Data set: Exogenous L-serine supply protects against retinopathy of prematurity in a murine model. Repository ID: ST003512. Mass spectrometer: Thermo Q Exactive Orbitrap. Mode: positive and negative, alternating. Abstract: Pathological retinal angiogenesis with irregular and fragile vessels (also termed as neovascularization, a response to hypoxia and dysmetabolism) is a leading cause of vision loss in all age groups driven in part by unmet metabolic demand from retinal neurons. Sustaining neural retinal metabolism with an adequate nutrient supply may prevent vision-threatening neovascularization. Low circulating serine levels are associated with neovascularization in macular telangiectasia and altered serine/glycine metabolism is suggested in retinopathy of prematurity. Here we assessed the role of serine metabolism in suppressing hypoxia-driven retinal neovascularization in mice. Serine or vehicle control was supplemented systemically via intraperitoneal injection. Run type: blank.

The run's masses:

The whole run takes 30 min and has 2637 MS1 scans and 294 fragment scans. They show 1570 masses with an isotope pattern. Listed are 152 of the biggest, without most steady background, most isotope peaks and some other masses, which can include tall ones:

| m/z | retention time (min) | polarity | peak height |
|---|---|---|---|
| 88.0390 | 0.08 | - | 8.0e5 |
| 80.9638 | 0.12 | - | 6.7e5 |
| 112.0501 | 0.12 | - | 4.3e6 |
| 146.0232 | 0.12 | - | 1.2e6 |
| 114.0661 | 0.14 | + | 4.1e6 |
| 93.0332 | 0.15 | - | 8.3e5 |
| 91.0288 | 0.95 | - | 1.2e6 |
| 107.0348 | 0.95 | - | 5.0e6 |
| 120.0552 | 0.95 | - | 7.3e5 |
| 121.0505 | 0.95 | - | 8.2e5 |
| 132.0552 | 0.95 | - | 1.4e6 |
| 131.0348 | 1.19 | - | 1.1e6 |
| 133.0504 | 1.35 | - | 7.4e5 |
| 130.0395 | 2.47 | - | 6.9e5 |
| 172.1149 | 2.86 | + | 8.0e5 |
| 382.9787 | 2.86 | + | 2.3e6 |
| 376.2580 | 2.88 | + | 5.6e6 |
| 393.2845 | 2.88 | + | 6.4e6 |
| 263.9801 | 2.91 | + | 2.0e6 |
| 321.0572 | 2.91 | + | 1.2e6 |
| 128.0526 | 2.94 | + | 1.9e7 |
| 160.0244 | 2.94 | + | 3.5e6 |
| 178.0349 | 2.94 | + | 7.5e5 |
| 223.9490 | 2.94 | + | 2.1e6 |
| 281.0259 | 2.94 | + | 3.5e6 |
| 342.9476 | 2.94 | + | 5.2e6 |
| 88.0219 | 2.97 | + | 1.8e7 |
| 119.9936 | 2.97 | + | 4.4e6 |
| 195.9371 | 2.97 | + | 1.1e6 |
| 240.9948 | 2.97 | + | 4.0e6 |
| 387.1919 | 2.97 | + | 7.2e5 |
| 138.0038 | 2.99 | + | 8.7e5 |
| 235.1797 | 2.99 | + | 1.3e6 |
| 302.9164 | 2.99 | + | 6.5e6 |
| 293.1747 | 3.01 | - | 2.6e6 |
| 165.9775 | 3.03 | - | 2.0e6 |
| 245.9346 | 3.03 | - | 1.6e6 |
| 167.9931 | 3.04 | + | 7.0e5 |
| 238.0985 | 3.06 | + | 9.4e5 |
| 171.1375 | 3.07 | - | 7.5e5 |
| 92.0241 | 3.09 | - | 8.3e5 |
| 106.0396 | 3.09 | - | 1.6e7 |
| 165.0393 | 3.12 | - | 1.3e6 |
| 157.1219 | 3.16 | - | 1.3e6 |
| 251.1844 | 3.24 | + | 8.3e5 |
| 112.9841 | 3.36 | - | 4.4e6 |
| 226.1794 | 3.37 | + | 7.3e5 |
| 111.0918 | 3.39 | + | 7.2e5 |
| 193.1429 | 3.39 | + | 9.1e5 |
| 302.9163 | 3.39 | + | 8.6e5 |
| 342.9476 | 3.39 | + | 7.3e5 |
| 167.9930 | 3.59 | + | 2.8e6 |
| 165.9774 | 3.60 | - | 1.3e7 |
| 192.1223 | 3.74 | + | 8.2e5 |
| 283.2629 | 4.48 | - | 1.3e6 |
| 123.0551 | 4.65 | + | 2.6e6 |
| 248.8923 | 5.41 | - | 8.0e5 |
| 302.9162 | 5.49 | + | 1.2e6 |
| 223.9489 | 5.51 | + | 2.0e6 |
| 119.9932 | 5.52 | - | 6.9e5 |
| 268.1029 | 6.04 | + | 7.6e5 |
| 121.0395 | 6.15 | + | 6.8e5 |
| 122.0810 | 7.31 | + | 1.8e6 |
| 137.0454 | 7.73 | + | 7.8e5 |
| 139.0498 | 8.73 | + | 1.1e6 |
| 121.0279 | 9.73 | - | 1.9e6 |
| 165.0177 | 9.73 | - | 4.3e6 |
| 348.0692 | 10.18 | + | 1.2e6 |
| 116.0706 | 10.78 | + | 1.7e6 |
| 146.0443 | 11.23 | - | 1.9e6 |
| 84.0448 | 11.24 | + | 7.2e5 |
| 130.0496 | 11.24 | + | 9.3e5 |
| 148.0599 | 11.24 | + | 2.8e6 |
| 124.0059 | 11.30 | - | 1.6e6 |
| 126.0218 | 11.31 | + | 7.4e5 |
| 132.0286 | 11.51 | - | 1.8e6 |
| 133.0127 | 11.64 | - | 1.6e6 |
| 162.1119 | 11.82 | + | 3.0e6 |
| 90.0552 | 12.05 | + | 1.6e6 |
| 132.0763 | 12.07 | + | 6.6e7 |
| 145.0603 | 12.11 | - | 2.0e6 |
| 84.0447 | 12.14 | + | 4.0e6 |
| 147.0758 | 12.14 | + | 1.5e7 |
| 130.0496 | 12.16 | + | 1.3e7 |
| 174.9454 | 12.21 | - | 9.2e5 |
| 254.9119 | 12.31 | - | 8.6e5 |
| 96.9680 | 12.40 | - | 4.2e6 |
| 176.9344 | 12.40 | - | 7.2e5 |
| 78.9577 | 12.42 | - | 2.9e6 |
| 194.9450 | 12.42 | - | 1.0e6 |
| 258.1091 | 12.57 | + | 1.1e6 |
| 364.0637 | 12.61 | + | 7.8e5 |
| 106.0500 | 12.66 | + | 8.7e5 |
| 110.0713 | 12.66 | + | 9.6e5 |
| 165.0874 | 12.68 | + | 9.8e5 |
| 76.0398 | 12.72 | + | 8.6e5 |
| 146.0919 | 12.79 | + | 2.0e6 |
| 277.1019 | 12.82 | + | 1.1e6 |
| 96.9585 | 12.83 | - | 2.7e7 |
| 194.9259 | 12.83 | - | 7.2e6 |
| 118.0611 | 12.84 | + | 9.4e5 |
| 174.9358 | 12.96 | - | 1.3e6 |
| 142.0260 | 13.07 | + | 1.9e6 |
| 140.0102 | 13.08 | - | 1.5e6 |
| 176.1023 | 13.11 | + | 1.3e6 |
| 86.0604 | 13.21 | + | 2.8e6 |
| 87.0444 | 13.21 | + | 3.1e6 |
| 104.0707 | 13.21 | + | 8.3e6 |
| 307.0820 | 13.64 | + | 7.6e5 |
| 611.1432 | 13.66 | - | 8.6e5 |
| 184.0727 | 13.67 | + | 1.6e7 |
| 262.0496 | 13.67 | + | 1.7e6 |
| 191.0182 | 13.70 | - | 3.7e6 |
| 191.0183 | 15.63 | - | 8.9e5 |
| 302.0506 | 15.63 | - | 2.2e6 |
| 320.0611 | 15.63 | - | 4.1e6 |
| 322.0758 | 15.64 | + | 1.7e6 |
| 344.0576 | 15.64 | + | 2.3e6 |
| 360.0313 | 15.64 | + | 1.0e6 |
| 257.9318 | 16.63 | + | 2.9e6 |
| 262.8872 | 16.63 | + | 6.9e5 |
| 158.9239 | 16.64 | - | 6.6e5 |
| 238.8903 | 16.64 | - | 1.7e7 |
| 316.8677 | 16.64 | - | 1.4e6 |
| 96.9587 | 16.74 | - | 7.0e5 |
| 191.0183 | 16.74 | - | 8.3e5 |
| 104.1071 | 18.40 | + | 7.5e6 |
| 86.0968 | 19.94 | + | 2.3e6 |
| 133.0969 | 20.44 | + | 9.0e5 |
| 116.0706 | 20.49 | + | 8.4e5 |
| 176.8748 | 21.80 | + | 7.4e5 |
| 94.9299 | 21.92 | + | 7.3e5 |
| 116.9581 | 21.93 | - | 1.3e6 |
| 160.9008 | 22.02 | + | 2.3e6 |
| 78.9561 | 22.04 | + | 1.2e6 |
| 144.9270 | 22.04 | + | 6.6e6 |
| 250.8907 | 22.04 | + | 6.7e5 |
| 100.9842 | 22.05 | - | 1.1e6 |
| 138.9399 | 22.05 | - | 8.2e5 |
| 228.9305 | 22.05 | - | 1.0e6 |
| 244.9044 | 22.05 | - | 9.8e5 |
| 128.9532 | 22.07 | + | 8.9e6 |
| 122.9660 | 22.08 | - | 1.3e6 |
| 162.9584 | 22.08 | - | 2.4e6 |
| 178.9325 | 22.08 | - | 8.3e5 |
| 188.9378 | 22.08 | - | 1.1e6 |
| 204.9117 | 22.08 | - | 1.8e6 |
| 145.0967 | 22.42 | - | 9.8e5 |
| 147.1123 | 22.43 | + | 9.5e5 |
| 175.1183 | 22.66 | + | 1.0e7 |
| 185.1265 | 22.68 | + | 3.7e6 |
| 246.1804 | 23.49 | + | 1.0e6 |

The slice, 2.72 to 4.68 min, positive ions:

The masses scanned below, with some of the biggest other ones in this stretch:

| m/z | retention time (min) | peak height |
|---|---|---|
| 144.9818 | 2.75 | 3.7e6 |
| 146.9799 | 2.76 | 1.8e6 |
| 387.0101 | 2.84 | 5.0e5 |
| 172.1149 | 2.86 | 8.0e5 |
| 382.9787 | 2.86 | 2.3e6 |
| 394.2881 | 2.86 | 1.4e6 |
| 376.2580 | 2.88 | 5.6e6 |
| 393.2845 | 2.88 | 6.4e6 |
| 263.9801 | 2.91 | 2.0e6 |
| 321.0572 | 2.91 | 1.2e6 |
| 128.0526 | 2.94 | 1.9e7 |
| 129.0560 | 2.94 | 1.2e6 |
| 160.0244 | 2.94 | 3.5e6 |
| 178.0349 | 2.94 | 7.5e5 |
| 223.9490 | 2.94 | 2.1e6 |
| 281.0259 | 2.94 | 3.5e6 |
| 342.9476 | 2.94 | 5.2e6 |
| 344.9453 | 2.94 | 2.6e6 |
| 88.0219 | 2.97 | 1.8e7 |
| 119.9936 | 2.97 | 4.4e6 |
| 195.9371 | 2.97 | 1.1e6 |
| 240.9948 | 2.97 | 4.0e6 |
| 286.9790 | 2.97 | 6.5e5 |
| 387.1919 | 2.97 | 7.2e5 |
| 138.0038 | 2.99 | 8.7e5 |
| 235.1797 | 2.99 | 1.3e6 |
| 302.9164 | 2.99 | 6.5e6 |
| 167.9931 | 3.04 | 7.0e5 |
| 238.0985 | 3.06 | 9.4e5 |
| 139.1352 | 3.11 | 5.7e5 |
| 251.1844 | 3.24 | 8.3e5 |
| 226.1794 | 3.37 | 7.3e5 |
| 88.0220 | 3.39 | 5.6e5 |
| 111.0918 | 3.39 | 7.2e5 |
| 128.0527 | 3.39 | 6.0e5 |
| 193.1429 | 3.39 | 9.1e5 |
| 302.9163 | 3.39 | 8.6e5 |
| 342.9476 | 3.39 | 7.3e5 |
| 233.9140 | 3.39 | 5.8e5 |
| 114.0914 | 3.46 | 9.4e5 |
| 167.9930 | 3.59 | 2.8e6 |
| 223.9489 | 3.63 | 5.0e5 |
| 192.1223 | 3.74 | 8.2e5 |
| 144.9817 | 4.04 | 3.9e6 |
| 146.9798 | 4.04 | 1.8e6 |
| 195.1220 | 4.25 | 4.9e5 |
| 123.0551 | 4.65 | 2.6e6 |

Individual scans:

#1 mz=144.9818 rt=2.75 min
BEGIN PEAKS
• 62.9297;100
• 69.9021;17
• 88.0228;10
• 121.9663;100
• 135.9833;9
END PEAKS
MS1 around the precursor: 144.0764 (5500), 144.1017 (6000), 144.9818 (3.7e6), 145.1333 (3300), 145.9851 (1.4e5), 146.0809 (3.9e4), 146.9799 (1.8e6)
Likely inorganic or metal-containing ion. Estimated probability 0.65.

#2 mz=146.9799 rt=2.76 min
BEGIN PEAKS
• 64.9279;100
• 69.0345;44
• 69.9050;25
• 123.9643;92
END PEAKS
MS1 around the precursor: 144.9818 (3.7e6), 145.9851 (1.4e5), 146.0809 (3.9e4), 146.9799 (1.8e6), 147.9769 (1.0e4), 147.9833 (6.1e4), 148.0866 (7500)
Likely inorganic or metal-containing ion. Estimated probability 0.65.

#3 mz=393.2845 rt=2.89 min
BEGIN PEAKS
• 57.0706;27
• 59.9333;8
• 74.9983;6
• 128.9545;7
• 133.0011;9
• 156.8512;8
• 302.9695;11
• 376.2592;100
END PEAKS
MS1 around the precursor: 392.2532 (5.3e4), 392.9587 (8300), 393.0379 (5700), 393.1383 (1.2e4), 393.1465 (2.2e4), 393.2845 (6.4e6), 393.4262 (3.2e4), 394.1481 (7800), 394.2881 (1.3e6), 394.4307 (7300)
Ion formula probably C21H37N4O3+. Estimated probability 0.72.
Fragment ions: 57.0706 = C4H9+; 376.2592 = C21H34N3O3+ (loss of NH3)

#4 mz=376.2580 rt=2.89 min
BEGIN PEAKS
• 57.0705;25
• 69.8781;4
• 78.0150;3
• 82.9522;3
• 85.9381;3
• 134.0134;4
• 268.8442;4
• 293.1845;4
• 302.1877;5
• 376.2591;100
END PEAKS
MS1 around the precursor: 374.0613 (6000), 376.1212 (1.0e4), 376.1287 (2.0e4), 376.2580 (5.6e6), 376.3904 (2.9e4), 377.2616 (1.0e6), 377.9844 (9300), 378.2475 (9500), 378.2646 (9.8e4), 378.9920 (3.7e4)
Appears at about the same time as scan 3, which has this ion among its fragments, so it may be a piece broken off in the ion source. From this scan alone: Ion formula probably C21H34N3O3+. This ion alone may not settle the call. Estimated probability 0.70.
Fragment ions: 57.0705 = C4H9+; 376.2591 = C21H34N3O3+ precursor

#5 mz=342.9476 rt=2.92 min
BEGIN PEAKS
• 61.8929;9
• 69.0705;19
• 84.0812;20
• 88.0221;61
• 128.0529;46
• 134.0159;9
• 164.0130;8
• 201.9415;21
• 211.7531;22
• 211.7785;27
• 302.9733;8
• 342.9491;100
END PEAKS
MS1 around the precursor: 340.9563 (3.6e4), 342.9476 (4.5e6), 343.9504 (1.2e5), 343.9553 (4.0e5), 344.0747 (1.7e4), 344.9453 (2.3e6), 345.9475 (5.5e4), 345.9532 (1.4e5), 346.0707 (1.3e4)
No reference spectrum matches. No formula scored well.

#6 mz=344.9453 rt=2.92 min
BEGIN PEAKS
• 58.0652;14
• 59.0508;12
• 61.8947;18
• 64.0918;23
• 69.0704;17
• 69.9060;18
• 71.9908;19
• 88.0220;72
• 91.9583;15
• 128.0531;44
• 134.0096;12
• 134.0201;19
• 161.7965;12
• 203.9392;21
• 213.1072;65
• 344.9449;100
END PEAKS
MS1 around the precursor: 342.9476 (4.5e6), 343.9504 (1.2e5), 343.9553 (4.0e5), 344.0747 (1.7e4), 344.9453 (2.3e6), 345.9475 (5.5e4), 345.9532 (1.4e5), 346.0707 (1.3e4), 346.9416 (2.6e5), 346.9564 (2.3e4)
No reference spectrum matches. No formula scored well.

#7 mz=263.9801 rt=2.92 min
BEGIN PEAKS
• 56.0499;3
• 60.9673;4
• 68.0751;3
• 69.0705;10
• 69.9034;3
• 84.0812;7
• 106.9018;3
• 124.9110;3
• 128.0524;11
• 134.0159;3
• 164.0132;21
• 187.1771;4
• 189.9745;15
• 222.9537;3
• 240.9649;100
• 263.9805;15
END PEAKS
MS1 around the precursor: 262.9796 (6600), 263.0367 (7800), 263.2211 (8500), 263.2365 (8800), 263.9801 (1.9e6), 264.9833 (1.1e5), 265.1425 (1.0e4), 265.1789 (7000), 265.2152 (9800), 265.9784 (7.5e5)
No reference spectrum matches. No formula scored well.

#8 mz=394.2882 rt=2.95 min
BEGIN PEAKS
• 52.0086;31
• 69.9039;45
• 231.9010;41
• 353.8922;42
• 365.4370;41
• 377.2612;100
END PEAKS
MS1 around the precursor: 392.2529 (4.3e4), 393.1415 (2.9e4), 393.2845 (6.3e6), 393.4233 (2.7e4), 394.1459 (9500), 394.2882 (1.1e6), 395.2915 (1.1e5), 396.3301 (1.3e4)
Ion formula probably C21H37N4O3+. The selected precursor is its M+1 isotope peak.

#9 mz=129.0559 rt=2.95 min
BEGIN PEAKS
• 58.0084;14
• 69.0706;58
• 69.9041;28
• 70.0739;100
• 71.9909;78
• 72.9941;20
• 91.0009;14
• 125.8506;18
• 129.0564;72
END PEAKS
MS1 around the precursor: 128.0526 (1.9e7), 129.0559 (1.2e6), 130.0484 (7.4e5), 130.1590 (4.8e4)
Ion formula C6H10NS+; adduct and structure open. The selected precursor is its M+1 isotope peak.

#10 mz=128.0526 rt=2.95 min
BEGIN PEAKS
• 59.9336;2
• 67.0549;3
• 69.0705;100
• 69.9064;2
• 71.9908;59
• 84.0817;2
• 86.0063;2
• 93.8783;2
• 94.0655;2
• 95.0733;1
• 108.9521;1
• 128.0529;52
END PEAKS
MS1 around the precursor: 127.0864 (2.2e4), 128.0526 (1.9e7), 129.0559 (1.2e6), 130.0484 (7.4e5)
Ion formula C6H10NS+; adduct and structure open. Estimated probability 1.00.
Fragment ions: 69.0705 = C5H9+ (loss of CHNS); 71.9908 = C2H2NS+ (loss of C4H8); 128.0529 = C6H10NS+ precursor

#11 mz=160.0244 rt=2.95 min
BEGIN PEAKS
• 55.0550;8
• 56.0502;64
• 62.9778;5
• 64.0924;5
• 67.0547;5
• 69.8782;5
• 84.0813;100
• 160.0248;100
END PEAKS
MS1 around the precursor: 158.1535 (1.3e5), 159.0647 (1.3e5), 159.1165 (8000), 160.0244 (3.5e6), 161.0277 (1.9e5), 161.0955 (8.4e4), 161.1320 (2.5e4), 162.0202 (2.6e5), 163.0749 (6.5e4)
Precursor ion composition C6H10NS2+; no structure assigned.
Fragment ions: 55.0550 = C4H7+; 56.0502 = C3H6N+; 67.0547 = C5H7+ (loss of CH3NS2); 84.0813 = C5H10N+ (loss of CS2); 160.0248 = C6H10NS2+ precursor

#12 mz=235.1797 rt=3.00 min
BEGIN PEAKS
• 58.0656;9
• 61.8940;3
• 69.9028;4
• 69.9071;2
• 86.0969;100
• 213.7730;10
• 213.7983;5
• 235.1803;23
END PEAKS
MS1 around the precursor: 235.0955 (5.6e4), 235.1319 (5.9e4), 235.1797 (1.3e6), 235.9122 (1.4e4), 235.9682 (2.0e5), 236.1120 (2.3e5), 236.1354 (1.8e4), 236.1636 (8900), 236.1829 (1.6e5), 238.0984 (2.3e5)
C14H23N2O+; most likely C14H22N2O as [M+H]+. No structure assigned. Estimated probability 0.97.
Fragment ions: 58.0656 = C3H8N+; 86.0969 = C5H12N+; 235.1803 = C14H23N2O+ precursor

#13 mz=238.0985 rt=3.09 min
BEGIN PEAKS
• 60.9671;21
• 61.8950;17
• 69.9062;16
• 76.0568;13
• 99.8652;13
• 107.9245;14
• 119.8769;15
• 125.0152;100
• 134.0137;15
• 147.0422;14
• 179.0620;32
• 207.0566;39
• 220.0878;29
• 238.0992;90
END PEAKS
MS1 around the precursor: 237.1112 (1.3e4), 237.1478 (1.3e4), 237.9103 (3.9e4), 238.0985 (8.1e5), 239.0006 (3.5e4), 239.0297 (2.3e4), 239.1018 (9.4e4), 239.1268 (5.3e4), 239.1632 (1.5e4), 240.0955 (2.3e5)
Ion formula C13H17ClNO+; adduct and structure open. This scan alone may not settle the call. Estimated probability 0.98.
Fragment ions: 125.0152 = C7H6Cl+; 179.0620 = C11H12Cl+ (loss of C2H5NO); 207.0566 = C12H12ClO+ (loss of CH5N); 238.0992 = C13H17ClNO+ precursor

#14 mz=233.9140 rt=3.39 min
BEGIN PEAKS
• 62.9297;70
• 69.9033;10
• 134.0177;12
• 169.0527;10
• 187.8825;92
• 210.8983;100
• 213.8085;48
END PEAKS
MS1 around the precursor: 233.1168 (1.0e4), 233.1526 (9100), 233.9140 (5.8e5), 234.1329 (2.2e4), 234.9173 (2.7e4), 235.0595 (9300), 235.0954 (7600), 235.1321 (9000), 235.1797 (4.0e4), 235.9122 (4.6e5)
Likely inorganic or metal-containing ion. Estimated probability 0.80.

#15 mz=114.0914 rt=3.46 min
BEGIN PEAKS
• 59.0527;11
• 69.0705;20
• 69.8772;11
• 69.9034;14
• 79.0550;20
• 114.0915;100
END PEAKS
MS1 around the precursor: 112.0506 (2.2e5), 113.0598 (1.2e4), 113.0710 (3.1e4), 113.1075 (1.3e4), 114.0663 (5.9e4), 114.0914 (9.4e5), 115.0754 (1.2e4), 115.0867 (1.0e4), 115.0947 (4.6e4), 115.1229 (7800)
Ion formula probably C6H12NO+. Estimated probability 0.54.
Fragment ions: 69.0705 = C5H9+ (loss of CH3NO); 79.0550 = C6H7+ (loss of H2O + NH3); 114.0915 = C6H12NO+ precursor

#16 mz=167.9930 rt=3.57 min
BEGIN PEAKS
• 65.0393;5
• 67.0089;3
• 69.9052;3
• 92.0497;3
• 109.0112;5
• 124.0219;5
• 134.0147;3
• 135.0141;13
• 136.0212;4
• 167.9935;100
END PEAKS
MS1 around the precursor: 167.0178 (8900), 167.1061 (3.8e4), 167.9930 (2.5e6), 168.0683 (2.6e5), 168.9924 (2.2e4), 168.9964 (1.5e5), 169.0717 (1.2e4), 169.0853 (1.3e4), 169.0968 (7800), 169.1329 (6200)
C7H5NS2, [M+H]+: 2-Mercaptobenzothiazole or an isomer (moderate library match). S=c1[nH]c2ccccc2s1.
Fragment ions: 65.0393 = C5H5+; 92.0497 = C6H6N+ (loss of CS2); 109.0112 = C6H5S+ (loss of CHNS); 124.0219 = C6H6NS+ (loss of CS); 135.0141 = C7H5NS+•; 136.0212 = C7H6NS+ (loss of S); 167.9935 = C7H6NS2+ precursor

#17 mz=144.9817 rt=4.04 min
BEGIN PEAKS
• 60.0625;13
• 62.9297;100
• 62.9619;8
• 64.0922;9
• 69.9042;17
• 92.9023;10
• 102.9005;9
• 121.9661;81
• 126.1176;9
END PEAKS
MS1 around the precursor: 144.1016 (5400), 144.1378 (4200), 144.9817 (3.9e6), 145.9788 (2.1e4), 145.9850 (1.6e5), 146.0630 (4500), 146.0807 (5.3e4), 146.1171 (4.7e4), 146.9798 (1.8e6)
Likely inorganic or metal-containing ion. Estimated probability 0.65.

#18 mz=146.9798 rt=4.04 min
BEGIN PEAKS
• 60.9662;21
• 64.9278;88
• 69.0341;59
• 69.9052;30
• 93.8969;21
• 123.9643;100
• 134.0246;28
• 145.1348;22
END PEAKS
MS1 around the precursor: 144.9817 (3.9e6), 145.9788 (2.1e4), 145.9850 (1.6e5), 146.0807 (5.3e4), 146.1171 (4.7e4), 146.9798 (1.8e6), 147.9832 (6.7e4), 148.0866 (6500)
Likely inorganic or metal-containing ion. Estimated probability 0.65.

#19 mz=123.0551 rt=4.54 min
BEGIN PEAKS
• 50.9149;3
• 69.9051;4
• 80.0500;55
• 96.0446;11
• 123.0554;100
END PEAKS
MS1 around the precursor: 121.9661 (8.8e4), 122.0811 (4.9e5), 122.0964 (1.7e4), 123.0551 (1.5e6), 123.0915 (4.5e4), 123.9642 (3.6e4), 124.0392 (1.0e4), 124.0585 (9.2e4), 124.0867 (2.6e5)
C6H7N2O+; most likely C6H6N2O as [M+H]+. No structure assigned. Estimated probability 0.89.
Fragment ions: 80.0500 = C5H6N+ (loss of HNCO); 96.0446 = C5H6NO+ (loss of HCN); 123.0554 = C6H7N2O+ precursor

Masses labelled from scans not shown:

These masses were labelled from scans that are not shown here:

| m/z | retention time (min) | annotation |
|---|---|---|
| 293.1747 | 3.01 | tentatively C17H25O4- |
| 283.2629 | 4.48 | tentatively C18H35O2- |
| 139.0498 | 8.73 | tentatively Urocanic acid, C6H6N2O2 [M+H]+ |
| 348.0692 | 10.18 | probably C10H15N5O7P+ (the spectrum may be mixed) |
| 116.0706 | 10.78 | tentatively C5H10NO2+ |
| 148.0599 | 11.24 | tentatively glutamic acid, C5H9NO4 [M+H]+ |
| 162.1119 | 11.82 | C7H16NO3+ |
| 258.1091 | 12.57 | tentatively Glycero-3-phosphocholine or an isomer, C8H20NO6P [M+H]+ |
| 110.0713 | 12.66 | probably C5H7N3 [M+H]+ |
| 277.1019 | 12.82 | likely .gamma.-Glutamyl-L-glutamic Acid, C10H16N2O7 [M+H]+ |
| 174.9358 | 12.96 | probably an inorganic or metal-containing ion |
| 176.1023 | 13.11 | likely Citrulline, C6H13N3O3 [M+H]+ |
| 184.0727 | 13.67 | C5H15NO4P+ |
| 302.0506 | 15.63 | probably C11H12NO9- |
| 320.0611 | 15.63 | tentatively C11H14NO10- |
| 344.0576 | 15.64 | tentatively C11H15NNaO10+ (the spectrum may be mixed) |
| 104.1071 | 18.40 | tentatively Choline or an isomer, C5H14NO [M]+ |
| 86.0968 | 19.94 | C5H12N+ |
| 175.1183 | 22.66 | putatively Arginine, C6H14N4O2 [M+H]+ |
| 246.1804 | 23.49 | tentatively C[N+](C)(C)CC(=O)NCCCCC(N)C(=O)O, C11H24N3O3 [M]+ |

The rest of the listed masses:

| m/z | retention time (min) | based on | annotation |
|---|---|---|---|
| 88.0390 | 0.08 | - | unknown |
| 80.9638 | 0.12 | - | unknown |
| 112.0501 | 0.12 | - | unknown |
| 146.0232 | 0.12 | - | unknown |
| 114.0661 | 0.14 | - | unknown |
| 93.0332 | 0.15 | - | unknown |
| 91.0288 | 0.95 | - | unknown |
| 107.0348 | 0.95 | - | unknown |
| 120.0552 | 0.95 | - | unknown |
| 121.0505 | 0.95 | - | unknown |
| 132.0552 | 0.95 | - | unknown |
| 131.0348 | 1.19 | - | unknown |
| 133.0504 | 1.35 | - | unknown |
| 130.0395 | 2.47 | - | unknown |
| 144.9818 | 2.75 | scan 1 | probably an inorganic or metal-containing ion |
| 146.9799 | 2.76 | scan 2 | probably an inorganic or metal-containing ion |
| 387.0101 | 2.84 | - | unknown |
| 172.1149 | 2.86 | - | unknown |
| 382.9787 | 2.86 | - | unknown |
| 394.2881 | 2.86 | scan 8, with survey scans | probably an isotope peak of 393.2845 |
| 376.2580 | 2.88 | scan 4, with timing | C21H34N3O3+, probably an in-source fragment of the molecule that gives 393.2845 (tentatively C21H37N4O3+) |
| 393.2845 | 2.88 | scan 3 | tentatively C21H37N4O3+ |
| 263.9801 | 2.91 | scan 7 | unknown |
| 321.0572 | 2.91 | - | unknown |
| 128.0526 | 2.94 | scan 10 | C6H10NS+ |
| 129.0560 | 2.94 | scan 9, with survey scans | probably an isotope peak of 128.0526 |
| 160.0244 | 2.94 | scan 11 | C6H10NS2+ |
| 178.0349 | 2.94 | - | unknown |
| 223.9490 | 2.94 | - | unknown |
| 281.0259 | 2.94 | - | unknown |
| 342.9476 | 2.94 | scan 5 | unknown |
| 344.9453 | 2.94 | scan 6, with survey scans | probably an isotope peak of 342.9476 |
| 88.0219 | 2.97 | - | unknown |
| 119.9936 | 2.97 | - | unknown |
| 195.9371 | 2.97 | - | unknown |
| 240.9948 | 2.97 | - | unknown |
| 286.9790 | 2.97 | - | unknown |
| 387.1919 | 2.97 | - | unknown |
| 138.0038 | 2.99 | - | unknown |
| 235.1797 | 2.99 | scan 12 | probably C14H22N2O [M+H]+ |
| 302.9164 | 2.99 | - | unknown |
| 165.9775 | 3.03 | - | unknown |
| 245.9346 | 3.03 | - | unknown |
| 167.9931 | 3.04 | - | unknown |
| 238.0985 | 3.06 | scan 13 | probably C13H17ClNO+ |
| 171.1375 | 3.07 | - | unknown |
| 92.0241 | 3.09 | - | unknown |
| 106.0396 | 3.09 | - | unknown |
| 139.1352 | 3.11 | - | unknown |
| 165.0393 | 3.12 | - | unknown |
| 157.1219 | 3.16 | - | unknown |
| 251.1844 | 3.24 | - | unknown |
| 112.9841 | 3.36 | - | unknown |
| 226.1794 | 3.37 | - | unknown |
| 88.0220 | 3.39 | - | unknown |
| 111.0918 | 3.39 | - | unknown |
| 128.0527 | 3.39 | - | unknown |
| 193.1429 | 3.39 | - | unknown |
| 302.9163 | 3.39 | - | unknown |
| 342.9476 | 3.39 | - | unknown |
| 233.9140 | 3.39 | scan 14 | probably an inorganic or metal-containing ion |
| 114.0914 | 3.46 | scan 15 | tentatively C6H12NO+ |
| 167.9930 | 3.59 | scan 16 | tentatively 2-Mercaptobenzothiazole or an isomer, C7H5NS2 [M+H]+, usually a lab contaminant |
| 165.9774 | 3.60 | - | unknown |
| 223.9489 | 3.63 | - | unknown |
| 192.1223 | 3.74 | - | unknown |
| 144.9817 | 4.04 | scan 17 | probably an inorganic or metal-containing ion |
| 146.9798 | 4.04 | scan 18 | probably an inorganic or metal-containing ion |
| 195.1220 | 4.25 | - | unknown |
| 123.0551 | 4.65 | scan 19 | probably C6H6N2O [M+H]+ |
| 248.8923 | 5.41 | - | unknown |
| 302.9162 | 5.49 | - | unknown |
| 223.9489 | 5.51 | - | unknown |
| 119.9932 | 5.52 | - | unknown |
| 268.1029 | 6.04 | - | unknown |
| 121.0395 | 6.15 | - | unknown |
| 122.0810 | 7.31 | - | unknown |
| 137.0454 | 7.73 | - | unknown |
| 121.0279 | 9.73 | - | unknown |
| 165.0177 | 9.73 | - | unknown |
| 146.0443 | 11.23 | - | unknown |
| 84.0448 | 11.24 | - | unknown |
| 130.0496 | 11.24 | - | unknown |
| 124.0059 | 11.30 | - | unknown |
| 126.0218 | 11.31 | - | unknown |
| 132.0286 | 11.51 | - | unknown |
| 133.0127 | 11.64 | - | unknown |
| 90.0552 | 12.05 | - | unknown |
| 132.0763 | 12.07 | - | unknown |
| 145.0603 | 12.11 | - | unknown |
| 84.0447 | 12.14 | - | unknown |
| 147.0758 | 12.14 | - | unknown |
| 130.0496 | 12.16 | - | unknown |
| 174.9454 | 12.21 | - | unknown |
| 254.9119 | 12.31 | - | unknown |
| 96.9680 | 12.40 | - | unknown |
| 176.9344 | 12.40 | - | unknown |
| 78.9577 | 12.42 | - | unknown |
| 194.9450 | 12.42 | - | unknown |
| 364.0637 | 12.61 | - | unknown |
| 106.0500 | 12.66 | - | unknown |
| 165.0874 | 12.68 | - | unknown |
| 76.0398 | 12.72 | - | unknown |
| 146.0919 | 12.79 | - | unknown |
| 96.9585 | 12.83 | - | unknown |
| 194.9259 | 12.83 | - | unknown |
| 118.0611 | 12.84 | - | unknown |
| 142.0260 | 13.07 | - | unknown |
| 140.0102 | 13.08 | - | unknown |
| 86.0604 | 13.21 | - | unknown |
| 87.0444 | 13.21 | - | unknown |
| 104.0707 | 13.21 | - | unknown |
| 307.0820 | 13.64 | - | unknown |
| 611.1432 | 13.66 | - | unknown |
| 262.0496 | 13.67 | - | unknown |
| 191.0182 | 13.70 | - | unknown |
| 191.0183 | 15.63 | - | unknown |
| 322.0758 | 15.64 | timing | probably [M+H]+ of the molecule that gives 344.0576 (tentatively C11H15NO10) |
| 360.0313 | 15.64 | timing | probably [M+K]+ of the molecule that gives 344.0576 (tentatively C11H15NO10) |
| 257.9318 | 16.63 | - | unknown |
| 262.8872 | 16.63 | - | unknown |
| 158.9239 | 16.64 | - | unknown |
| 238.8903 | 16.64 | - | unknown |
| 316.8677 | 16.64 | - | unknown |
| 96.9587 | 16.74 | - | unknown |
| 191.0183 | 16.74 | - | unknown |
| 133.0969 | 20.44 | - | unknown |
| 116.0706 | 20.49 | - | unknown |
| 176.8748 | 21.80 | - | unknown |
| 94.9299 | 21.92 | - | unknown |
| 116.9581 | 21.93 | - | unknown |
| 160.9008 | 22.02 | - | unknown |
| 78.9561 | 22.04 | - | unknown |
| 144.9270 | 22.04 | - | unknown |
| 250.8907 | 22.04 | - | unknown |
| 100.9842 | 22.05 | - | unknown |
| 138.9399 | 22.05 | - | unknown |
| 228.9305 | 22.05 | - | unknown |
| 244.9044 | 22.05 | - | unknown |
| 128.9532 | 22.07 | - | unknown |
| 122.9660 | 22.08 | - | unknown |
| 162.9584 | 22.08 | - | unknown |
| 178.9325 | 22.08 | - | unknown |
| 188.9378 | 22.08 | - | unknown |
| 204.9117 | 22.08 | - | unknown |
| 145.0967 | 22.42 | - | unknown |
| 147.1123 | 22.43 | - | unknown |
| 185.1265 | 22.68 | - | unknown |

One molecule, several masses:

- At 15.64 min, 3 masses probably come from one molecule, C11H15NO10: 344.0576 [M+Na]+, 322.0758 [M+H]+ and 360.0313 [M+K]+.